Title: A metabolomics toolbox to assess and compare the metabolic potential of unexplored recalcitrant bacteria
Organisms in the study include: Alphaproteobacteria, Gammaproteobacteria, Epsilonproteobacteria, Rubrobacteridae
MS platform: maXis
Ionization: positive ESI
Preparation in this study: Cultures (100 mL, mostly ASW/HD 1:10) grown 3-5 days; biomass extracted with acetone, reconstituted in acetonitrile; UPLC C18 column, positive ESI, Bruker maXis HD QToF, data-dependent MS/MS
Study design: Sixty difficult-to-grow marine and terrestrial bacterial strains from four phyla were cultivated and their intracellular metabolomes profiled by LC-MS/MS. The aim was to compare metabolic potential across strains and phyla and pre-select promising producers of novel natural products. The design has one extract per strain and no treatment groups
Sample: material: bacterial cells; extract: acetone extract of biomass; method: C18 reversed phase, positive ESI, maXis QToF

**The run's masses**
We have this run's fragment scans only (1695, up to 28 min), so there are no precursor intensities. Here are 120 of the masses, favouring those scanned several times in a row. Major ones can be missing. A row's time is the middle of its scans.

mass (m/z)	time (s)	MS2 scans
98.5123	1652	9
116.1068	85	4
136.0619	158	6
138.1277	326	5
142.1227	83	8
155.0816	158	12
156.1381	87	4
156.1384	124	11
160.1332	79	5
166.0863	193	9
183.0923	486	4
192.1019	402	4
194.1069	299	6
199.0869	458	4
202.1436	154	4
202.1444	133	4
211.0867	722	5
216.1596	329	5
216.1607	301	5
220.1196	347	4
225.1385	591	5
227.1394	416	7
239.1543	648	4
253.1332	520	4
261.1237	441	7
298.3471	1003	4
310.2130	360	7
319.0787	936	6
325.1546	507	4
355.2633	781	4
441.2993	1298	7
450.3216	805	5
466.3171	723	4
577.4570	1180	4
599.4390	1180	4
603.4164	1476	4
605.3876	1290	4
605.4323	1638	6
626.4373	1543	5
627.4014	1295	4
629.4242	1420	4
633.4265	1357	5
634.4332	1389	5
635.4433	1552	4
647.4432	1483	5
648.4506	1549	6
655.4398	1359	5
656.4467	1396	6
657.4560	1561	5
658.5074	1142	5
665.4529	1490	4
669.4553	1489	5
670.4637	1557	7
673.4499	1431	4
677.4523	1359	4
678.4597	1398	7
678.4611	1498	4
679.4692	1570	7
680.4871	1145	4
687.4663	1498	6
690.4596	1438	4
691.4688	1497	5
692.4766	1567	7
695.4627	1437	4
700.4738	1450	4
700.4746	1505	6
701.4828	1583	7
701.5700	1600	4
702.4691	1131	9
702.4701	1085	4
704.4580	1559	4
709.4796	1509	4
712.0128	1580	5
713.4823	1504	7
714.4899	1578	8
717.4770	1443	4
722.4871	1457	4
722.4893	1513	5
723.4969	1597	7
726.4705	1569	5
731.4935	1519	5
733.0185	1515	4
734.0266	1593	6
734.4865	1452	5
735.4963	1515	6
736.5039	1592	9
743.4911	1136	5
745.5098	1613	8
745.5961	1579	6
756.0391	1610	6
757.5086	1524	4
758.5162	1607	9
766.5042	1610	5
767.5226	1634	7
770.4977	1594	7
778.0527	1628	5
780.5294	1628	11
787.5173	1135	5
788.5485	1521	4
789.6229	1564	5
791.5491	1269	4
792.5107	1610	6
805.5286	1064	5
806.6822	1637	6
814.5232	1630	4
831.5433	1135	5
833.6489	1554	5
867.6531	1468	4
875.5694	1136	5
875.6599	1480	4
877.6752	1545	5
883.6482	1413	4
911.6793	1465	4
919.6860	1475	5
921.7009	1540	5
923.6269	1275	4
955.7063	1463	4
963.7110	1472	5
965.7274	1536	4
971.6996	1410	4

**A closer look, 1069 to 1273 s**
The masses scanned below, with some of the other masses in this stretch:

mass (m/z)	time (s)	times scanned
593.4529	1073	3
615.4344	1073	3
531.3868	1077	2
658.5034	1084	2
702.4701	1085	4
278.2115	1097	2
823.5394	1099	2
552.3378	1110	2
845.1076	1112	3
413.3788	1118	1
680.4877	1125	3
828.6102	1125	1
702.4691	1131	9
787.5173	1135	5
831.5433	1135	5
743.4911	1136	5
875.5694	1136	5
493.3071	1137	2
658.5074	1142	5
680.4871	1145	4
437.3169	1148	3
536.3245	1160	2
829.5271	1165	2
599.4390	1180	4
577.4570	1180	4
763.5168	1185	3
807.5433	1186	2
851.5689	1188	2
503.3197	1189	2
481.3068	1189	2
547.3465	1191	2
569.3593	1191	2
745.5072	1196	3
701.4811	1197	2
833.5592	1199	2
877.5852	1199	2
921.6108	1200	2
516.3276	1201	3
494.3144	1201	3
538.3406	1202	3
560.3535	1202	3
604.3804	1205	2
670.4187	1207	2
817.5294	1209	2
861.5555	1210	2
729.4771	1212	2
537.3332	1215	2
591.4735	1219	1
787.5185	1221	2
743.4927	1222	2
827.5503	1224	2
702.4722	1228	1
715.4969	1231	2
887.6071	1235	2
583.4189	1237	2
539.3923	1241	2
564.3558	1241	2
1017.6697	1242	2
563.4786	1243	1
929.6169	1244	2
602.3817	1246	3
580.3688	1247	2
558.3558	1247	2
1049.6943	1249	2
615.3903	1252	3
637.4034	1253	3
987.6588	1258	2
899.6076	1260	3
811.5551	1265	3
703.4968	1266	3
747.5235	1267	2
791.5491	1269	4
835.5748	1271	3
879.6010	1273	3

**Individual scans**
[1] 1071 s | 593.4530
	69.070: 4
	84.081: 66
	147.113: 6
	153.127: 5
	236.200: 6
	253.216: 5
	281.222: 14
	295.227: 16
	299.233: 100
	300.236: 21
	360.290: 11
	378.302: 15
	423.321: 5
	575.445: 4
Likely formula C34H60N2O6 ([M+H]+, ion C34H61N2O6+). Confidence 0.76.
Peak formulas, by exact mass: 423.321 C24H43N2O4+ | 378.302 C23H40NO3+ | 360.290 C23H38NO2+ | 299.233 C16H31N2O3+ | 295.227 C18H31O3+ | 281.222 C16H29N2O2+ | 253.216 C16H29O2+ | 236.200 C15H26NO+ | 153.127 C10H17O+ | 147.113 C6H15N2O2+ | 84.081 C5H10N+

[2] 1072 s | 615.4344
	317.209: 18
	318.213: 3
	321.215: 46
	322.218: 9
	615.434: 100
Comes out with scan 1, and the two masses fit one molecule, C34H60N2O6, as [M+H]+ there and [M+Na]+ here. So this ion is probably C34H60N2NaO6+.
Peak formulas, by exact mass: 615.434 precursor | 321.215 C16H30N2NaO3+

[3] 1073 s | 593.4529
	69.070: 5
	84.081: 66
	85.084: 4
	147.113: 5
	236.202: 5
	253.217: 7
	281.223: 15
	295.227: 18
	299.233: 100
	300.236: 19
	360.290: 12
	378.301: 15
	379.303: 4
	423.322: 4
Likely formula C34H60N2O6 ([M+H]+, ion C34H61N2O6+). Confidence 0.76.
Peak formulas, by exact mass: 423.322 C24H43N2O4+ | 378.301 C23H40NO3+ | 360.290 C23H38NO2+ | 299.233 C16H31N2O3+ | 295.227 C18H31O3+ | 281.223 C16H29N2O2+ | 253.217 C16H29O2+ | 236.202 C15H26NO+ | 147.113 C6H15N2O2+ | 84.081 C5H10N+ | 69.070 C5H9+

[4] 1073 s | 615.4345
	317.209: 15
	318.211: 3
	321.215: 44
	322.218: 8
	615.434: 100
Comes out with scan 1, and together they fit one molecule, C34H60N2O6, as [M+H]+ there and [M+Na]+ here. So this ion is probably C34H60N2NaO6+.
Peak formulas, by exact mass: 615.434 precursor | 321.215 C16H30N2NaO3+

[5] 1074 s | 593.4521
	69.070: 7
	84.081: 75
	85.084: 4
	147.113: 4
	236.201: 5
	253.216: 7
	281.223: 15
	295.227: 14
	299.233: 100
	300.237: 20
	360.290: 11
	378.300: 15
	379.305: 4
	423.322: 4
Likely formula C34H60N2O6 ([M+H]+, ion C34H61N2O6+). Confidence 0.76.
Peak formulas, by exact mass: 378.300 C23H40NO3+ | 360.290 C23H38NO2+ | 299.233 C16H31N2O3+ | 295.227 C18H31O3+ | 281.223 C16H29N2O2+ | 253.216 C16H29O2+ | 236.201 C15H26NO+ | 147.113 C6H15N2O2+ | 84.081 C5H10N+ | 69.070 C5H9+

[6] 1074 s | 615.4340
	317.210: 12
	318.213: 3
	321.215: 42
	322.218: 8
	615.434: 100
Comes out with scan 1, and together they fit one molecule, C34H60N2O6, as [M+H]+ there and [M+Na]+ here. That would make the ion C34H60N2NaO6+.

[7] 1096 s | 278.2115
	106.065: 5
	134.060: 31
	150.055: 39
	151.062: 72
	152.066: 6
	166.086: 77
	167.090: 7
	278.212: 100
C17H27NO2, seen as [M+H]+. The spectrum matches 2-Ethylhexyl 4-(dimethylamino)benzoate, CCCCC(CC)COC(=O)c1ccc(N(C)C)cc1 (MSI level 2). Alternative with the same formula: Terbucarb (CNC(=O)Oc1c(C(C)(C)C)cc(C)cc1C(C)(C)C).
Peak formulas, by exact mass: 278.212 precursor | 166.086 C9H12NO2+ | 151.062 C8H9NO2+• | 150.055 C8H8NO2+ | 134.060 C8H8NO+ | 106.065 C7H8N+

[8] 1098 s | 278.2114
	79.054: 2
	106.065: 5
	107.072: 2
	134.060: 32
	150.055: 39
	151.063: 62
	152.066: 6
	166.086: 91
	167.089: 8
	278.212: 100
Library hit: 2-Ethylhexyl 4-(dimethylamino)benzoate; C17H27NO2; [M+H]+; CCCCC(CC)COC(=O)c1ccc(N(C)C)cc1. Ambiguous: Terbucarb (CNC(=O)Oc1c(C(C)(C)C)cc(C)cc1C(C)(C)C) fits too.
Peak formulas, by exact mass: 278.212 precursor | 166.086 C9H12NO2+ | 151.063 C8H9NO2+• | 150.055 C8H8NO2+ | 134.060 C8H8NO+ | 106.065 C7H8N+

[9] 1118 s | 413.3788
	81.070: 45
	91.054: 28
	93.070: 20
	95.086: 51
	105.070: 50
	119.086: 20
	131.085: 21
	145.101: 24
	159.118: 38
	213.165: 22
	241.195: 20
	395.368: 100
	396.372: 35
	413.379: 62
The ion is C29H49O+. Confidence 1.00.
Peak formulas, by exact mass: 413.379 precursor | 395.368 C29H47+ loss of H2O | 241.195 C18H25+ | 213.165 C16H21+ | 159.118 C12H15+ | 145.101 C11H13+ | 131.085 C10H11+ | 119.086 C9H11+ | 105.070 C8H9+ | 95.086 C7H11+ | 93.070 C7H9+ | 91.054 C7H7+ | 81.070 C6H9+

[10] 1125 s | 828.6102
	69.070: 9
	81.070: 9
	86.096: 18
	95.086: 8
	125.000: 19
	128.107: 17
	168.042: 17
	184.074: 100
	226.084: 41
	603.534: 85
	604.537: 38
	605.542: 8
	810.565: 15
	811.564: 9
Likely formula C46H86NO9P ([M+H]+, ion C46H87NO9P+). Confidence 0.73.
Peak formulas, by exact mass: 603.534 C39H71O4+ | 226.084 C7H17NO5P+ | 184.074 C5H15NO4P+ | 168.042 C4H11NO4P+ | 128.107 C7H14NO+ | 125.000 C2H6O4P+ | 95.086 C7H11+ | 86.096 C5H12N+ | 81.070 C6H9+ | 69.070 C5H9+

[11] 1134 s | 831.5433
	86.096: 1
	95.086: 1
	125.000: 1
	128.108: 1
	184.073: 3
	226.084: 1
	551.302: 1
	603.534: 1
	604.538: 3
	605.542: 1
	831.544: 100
Small ions: 128.108 C7H14NO+, 95.086 C7H11+, 86.096 C5H12N+.

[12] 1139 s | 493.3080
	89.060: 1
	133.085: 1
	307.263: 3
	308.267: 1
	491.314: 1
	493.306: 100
Ion formula probably C30H41N2O4+. A better scan would help confirm this. Confidence 0.75.
Peak formulas, by exact mass: 493.306 precursor | 307.263 C20H35O2+

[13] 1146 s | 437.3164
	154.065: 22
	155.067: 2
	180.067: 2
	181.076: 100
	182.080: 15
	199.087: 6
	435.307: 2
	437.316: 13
Likely formula C28H40N2O2 ([M+H]+, ion C28H41N2O2+). Confidence 0.96.
Peak formulas, by exact mass: 437.316 precursor | 199.087 C12H11N2O+ | 181.076 C12H9N2+ | 154.065 C11H8N+
Possible structures for C28H40N2O2 [M+H]+ (probability): CCCCCCCCCCCCCCCC(=O)OCc1nccc2c1[nH]c1ccccc12 (in silico) (0.19) | other (0.81)

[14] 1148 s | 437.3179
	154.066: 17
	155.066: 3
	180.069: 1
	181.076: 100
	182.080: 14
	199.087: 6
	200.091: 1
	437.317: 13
Likely formula C28H40N2O2 ([M+H]+, ion C28H41N2O2+). Confidence 0.96.
Peak formulas, by exact mass: 437.317 precursor | 199.087 C12H11N2O+ | 181.076 C12H9N2+ | 154.066 C11H8N+
Possible structures for C28H40N2O2 [M+H]+ (probability): CCCCCCCCCCCCCCCC(=O)OCc1nccc2c1[nH]c1ccccc12 (in silico) (0.19) | other (0.81)

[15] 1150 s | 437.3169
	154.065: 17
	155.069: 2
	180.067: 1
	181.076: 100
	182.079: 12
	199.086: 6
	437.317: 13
Likely formula C28H40N2O2 ([M+H]+, ion C28H41N2O2+). Confidence 0.96.
Peak formulas, by exact mass: 437.317 precursor | 199.086 C12H11N2O+ | 181.076 C12H9N2+ | 154.065 C11H8N+
Possible structures for C28H40N2O2 [M+H]+ (probability): CCCCCCCCCCCCCCCC(=O)OCc1nccc2c1[nH]c1ccccc12 (in silico) (0.19) | other (0.81)

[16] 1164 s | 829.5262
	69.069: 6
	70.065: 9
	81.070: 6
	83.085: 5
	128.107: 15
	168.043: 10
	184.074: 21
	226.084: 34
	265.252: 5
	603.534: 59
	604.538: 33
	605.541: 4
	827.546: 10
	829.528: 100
Small ions: 128.107 C7H14NO+, 83.085 C6H11+, 81.070 C6H9+, 70.065 C4H8N+, 69.069 C5H9+.

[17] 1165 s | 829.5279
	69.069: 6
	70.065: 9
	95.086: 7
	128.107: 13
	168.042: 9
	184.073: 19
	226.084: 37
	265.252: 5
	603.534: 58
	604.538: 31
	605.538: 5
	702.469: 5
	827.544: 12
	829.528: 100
Small ions: 95.086 C7H11+, 70.065 C4H8N+, 69.069 C5H9+. Possible markers: 70.065 (proline immonium).

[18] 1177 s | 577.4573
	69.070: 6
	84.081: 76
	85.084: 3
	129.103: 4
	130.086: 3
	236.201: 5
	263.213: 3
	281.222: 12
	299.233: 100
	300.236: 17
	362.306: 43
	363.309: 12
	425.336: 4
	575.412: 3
Tentative formulas, best first: C34H61N2O5+, score 0.58. Assuming C34H61N2O5+: fragment formulas: 362.306 C23H40NO2+, 299.233 C16H31N2O3+, 281.222 C16H29N2O2+, 236.201 C15H26NO+, 129.103 C6H13N2O+, 84.081 C5H10N+, 69.070 C5H9+.

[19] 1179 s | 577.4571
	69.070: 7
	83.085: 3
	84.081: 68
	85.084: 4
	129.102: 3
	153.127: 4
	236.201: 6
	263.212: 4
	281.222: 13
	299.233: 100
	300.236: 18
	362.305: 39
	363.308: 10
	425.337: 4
Small ions: 84.081 C5H10N+, 69.070 C5H9+. Possible markers: 84.081 (lysine or pipecolate immonium).

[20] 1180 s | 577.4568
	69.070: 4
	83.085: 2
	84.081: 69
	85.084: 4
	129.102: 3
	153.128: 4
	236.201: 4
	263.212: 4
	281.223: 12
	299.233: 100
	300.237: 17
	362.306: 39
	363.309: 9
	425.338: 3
Tentative formulas, best first: C34H61N2O5+, score 0.63. The first would be C34H60N2O5 as [M+H]+. Assuming C34H61N2O5+: fragments: 362.306 C23H40NO2+, 299.233 C16H31N2O3+, 281.223 C16H29N2O2+, 236.201 C15H26NO+, 84.081 C5H10N+, 69.070 C5H9+.

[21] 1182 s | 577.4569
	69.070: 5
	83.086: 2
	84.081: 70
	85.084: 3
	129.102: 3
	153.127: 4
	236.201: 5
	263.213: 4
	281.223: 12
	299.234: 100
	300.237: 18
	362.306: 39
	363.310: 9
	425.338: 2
Tentative formulas, best first: C34H61N2O5+, score 0.70. The first would be C34H60N2O5 as [M+H]+. Assuming C34H61N2O5+: assigned ions: 362.306 C23H40NO2+, 299.234 C16H31N2O3+, 281.223 C16H29N2O2+, 236.201 C15H26NO+, 84.081 C5H10N+, 69.070 C5H9+.

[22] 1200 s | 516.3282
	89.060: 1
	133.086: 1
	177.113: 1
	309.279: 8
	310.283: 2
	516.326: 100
Small ions: 133.086 C6H13O3+, 89.060 C4H9O2+. Possible markers: 133.086 (polyethylene glycol unit), 89.060 (polyethylene glycol unit).

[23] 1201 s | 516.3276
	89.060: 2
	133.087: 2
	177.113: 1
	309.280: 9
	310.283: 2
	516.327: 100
Small ions: 133.087 C6H13O3+, 89.060 C4H9O2+. Possible markers: 133.087 (polyethylene glycol unit), 89.060 (polyethylene glycol unit).

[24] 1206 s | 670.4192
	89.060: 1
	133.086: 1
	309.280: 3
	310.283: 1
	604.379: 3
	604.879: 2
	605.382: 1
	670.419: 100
Small ions: 133.086 C6H13O3+, 89.060 C4H9O2+. Possible markers: 133.086 (polyethylene glycol unit), 89.060 (polyethylene glycol unit).

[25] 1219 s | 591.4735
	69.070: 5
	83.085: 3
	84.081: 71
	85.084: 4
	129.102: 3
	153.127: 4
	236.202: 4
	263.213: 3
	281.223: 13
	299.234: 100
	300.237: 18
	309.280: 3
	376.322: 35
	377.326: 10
Ion formula probably C35H63N2O5+. Confidence 0.54.
Peak formulas, by exact mass: 376.322 C24H42NO2+ | 299.234 C16H31N2O3+ | 281.223 C16H29N2O2+ | 236.202 C15H26NO+ | 153.127 C10H17O+ | 84.081 C5H10N+ | 69.070 C5H9+
Possible structures for C35H62N2O5 [M+H]+ (probability): CCC=CCC=CCC=CCCCCCCCC(=O)OC(CCCCC)CCCCCC(=O)NC(CCCN)C(=O)O (0.07) | CCCC=CC(CCCCCCC(=O)NC(CCCN)C(=O)O)OC(=O)CCCCCCCC=CCC=CCCCC (0.05) | CCC=CCC=CCC=CCCCCCCCCCC(=O)OC(CCC)CCCCCC(=O)NC(CCCN)C(=O)O (0.03) | CCC=CCC=CCC=CCCCCCC(=O)OC(CCCCCC)CCCCCCC(=O)NC(CCCN)C(=O)O (0.03) | other (0.82)

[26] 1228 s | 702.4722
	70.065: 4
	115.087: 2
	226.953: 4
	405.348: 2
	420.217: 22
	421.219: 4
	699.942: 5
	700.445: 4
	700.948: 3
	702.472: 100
Small ions: 115.087 C5H11N2O+, 70.065 C4H8N+. Possible markers: 70.065 (proline immonium).

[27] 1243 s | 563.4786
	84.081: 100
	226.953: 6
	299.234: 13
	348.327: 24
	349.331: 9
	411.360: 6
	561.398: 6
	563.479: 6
Ion formula probably C34H63N2O4+. Confidence 0.85.
Peak formulas, by exact mass: 563.479 precursor | 411.360 C24H47N2O3+ | 348.327 C23H42NO+ | 299.234 C16H31N2O3+ | 84.081 C5H10N+

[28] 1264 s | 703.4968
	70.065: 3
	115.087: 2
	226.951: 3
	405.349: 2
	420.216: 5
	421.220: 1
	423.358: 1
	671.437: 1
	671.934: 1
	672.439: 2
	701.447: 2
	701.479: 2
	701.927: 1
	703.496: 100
Small ions: 115.087 C5H11N2O+, 70.065 C4H8N+. Possible markers: 70.065 (proline immonium).

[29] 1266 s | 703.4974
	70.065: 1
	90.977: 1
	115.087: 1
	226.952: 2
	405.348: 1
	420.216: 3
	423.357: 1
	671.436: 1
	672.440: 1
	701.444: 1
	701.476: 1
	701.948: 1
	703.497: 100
Small ions: 115.087 C5H11N2O+, 70.065 C4H8N+. Possible markers: 70.065 (proline immonium).

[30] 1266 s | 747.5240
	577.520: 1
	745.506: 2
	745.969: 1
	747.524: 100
The ion is C38H76NaO12+. Another ion of the same compound would help confirm this.

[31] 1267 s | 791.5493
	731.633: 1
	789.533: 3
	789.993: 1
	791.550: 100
The ion is C40H80NaO13+. Another ion of the same compound would help confirm this.

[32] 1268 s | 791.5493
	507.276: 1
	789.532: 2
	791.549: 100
Ion formula probably C40H80NaO13+. Another ion of the same compound would help confirm this.

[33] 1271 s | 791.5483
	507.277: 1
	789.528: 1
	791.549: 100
Ion formula probably C40H80NaO13+. Another ion of the same compound would help confirm this.

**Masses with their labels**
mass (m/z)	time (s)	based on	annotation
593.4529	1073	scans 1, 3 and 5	probably C34H60N2O6 [M+H]+
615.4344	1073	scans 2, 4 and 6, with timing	probably [M+Na]+ of the molecule that gives 593.4529 (C34H60N2O6)
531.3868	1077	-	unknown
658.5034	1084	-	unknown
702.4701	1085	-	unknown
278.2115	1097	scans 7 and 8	putatively 2-Ethylhexyl 4-(dimethylamino)benzoate or an isomer, C17H27NO2 [M+H]+
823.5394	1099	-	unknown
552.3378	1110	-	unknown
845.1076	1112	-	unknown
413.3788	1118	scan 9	C29H49O+
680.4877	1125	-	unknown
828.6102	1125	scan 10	probably C46H86NO9P [M+H]+
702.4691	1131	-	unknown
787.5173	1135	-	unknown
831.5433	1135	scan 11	unknown
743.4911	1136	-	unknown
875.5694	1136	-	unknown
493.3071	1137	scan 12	tentatively C30H41N2O4+
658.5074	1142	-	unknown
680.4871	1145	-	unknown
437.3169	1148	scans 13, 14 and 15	probably C28H40N2O2 [M+H]+
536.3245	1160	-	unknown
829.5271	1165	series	probably a PEG-type polymer or detergent, one of a series with steps of C2H4O
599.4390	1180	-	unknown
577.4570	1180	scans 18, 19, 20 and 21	unknown
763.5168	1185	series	probably a PEG-type polymer or detergent, one of a series with steps of C2H4O
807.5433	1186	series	probably a PEG-type polymer or detergent, one of a series with steps of C2H4O
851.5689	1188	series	probably a PEG-type polymer or detergent, one of a series with steps of C2H4O
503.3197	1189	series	probably a PEG-type polymer or detergent, one of a series with steps of C2H4O
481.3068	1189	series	probably a PEG-type polymer or detergent, one of a series with steps of C2H4O
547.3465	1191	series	probably a PEG-type polymer or detergent, one of a series with steps of C2H4O
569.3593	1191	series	probably a PEG-type polymer or detergent, one of a series with steps of C2H4O
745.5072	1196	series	probably a PEG-type polymer or detergent, one of a series with steps of C2H4O
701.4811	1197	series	probably a PEG-type polymer or detergent, one of a series with steps of C2H4O
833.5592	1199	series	probably a PEG-type polymer or detergent, one of a series with steps of C2H4O
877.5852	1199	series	probably a PEG-type polymer or detergent, one of a series with steps of C2H4O
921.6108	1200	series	probably a PEG-type polymer or detergent, one of a series with steps of C2H4O
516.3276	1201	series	probably a PEG-type polymer or detergent, one of a series with steps of C2H4O
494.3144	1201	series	probably a PEG-type polymer or detergent, one of a series with steps of C2H4O
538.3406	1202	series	probably a PEG-type polymer or detergent, one of a series with steps of C2H4O
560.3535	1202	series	probably a PEG-type polymer or detergent, one of a series with steps of C2H4O
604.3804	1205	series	probably a PEG-type polymer or detergent, one of a series with steps of C2H4O
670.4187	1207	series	probably a PEG-type polymer or detergent, one of a series with steps of C2H4O
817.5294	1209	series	probably a PEG-type polymer or detergent, one of a series with steps of C2H4O
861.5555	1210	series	probably a PEG-type polymer or detergent, one of a series with steps of C2H4O
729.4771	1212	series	probably a PEG-type polymer or detergent, one of a series with steps of C2H4O
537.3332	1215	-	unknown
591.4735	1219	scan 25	tentatively C35H63N2O5+
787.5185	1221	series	probably a PEG-type polymer or detergent, one of a series with steps of C2H4O
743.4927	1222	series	probably a PEG-type polymer or detergent, one of a series with steps of C2H4O
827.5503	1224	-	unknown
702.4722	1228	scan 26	unknown
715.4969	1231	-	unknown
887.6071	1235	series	probably a PEG-type polymer or detergent, one of a series with steps of C2H4O
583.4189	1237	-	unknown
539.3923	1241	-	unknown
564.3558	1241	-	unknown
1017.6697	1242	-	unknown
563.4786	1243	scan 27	tentatively C34H63N2O4+
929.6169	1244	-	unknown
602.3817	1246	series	probably a PEG-type polymer or detergent, one of a series with steps of C2H4O
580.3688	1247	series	probably a PEG-type polymer or detergent, one of a series with steps of C2H4O
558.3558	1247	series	probably a PEG-type polymer or detergent, one of a series with steps of C2H4O
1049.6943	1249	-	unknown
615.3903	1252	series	probably a PEG-type polymer or detergent, one of a series with steps of C2H4O
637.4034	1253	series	probably a PEG-type polymer or detergent, one of a series with steps of C2H4O
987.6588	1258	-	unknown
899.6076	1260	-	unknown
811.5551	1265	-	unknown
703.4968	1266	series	probably a PEG-type polymer or detergent, one of a series with steps of C2H4O
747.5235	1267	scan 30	probably C38H76NaO12+, in a PEG-type series, so probably a contaminant
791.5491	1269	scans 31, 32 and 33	probably C40H80NaO13+, in a PEG-type series, so probably a contaminant
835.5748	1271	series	probably a PEG-type polymer or detergent, one of a series with steps of C2H4O
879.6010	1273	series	probably a PEG-type polymer or detergent, one of a series with steps of C2H4O

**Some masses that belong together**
- At 1073 s, 2 masses probably come from one molecule, C34H60N2O6: 593.4529 [M+H]+ and 615.4344 [M+Na]+.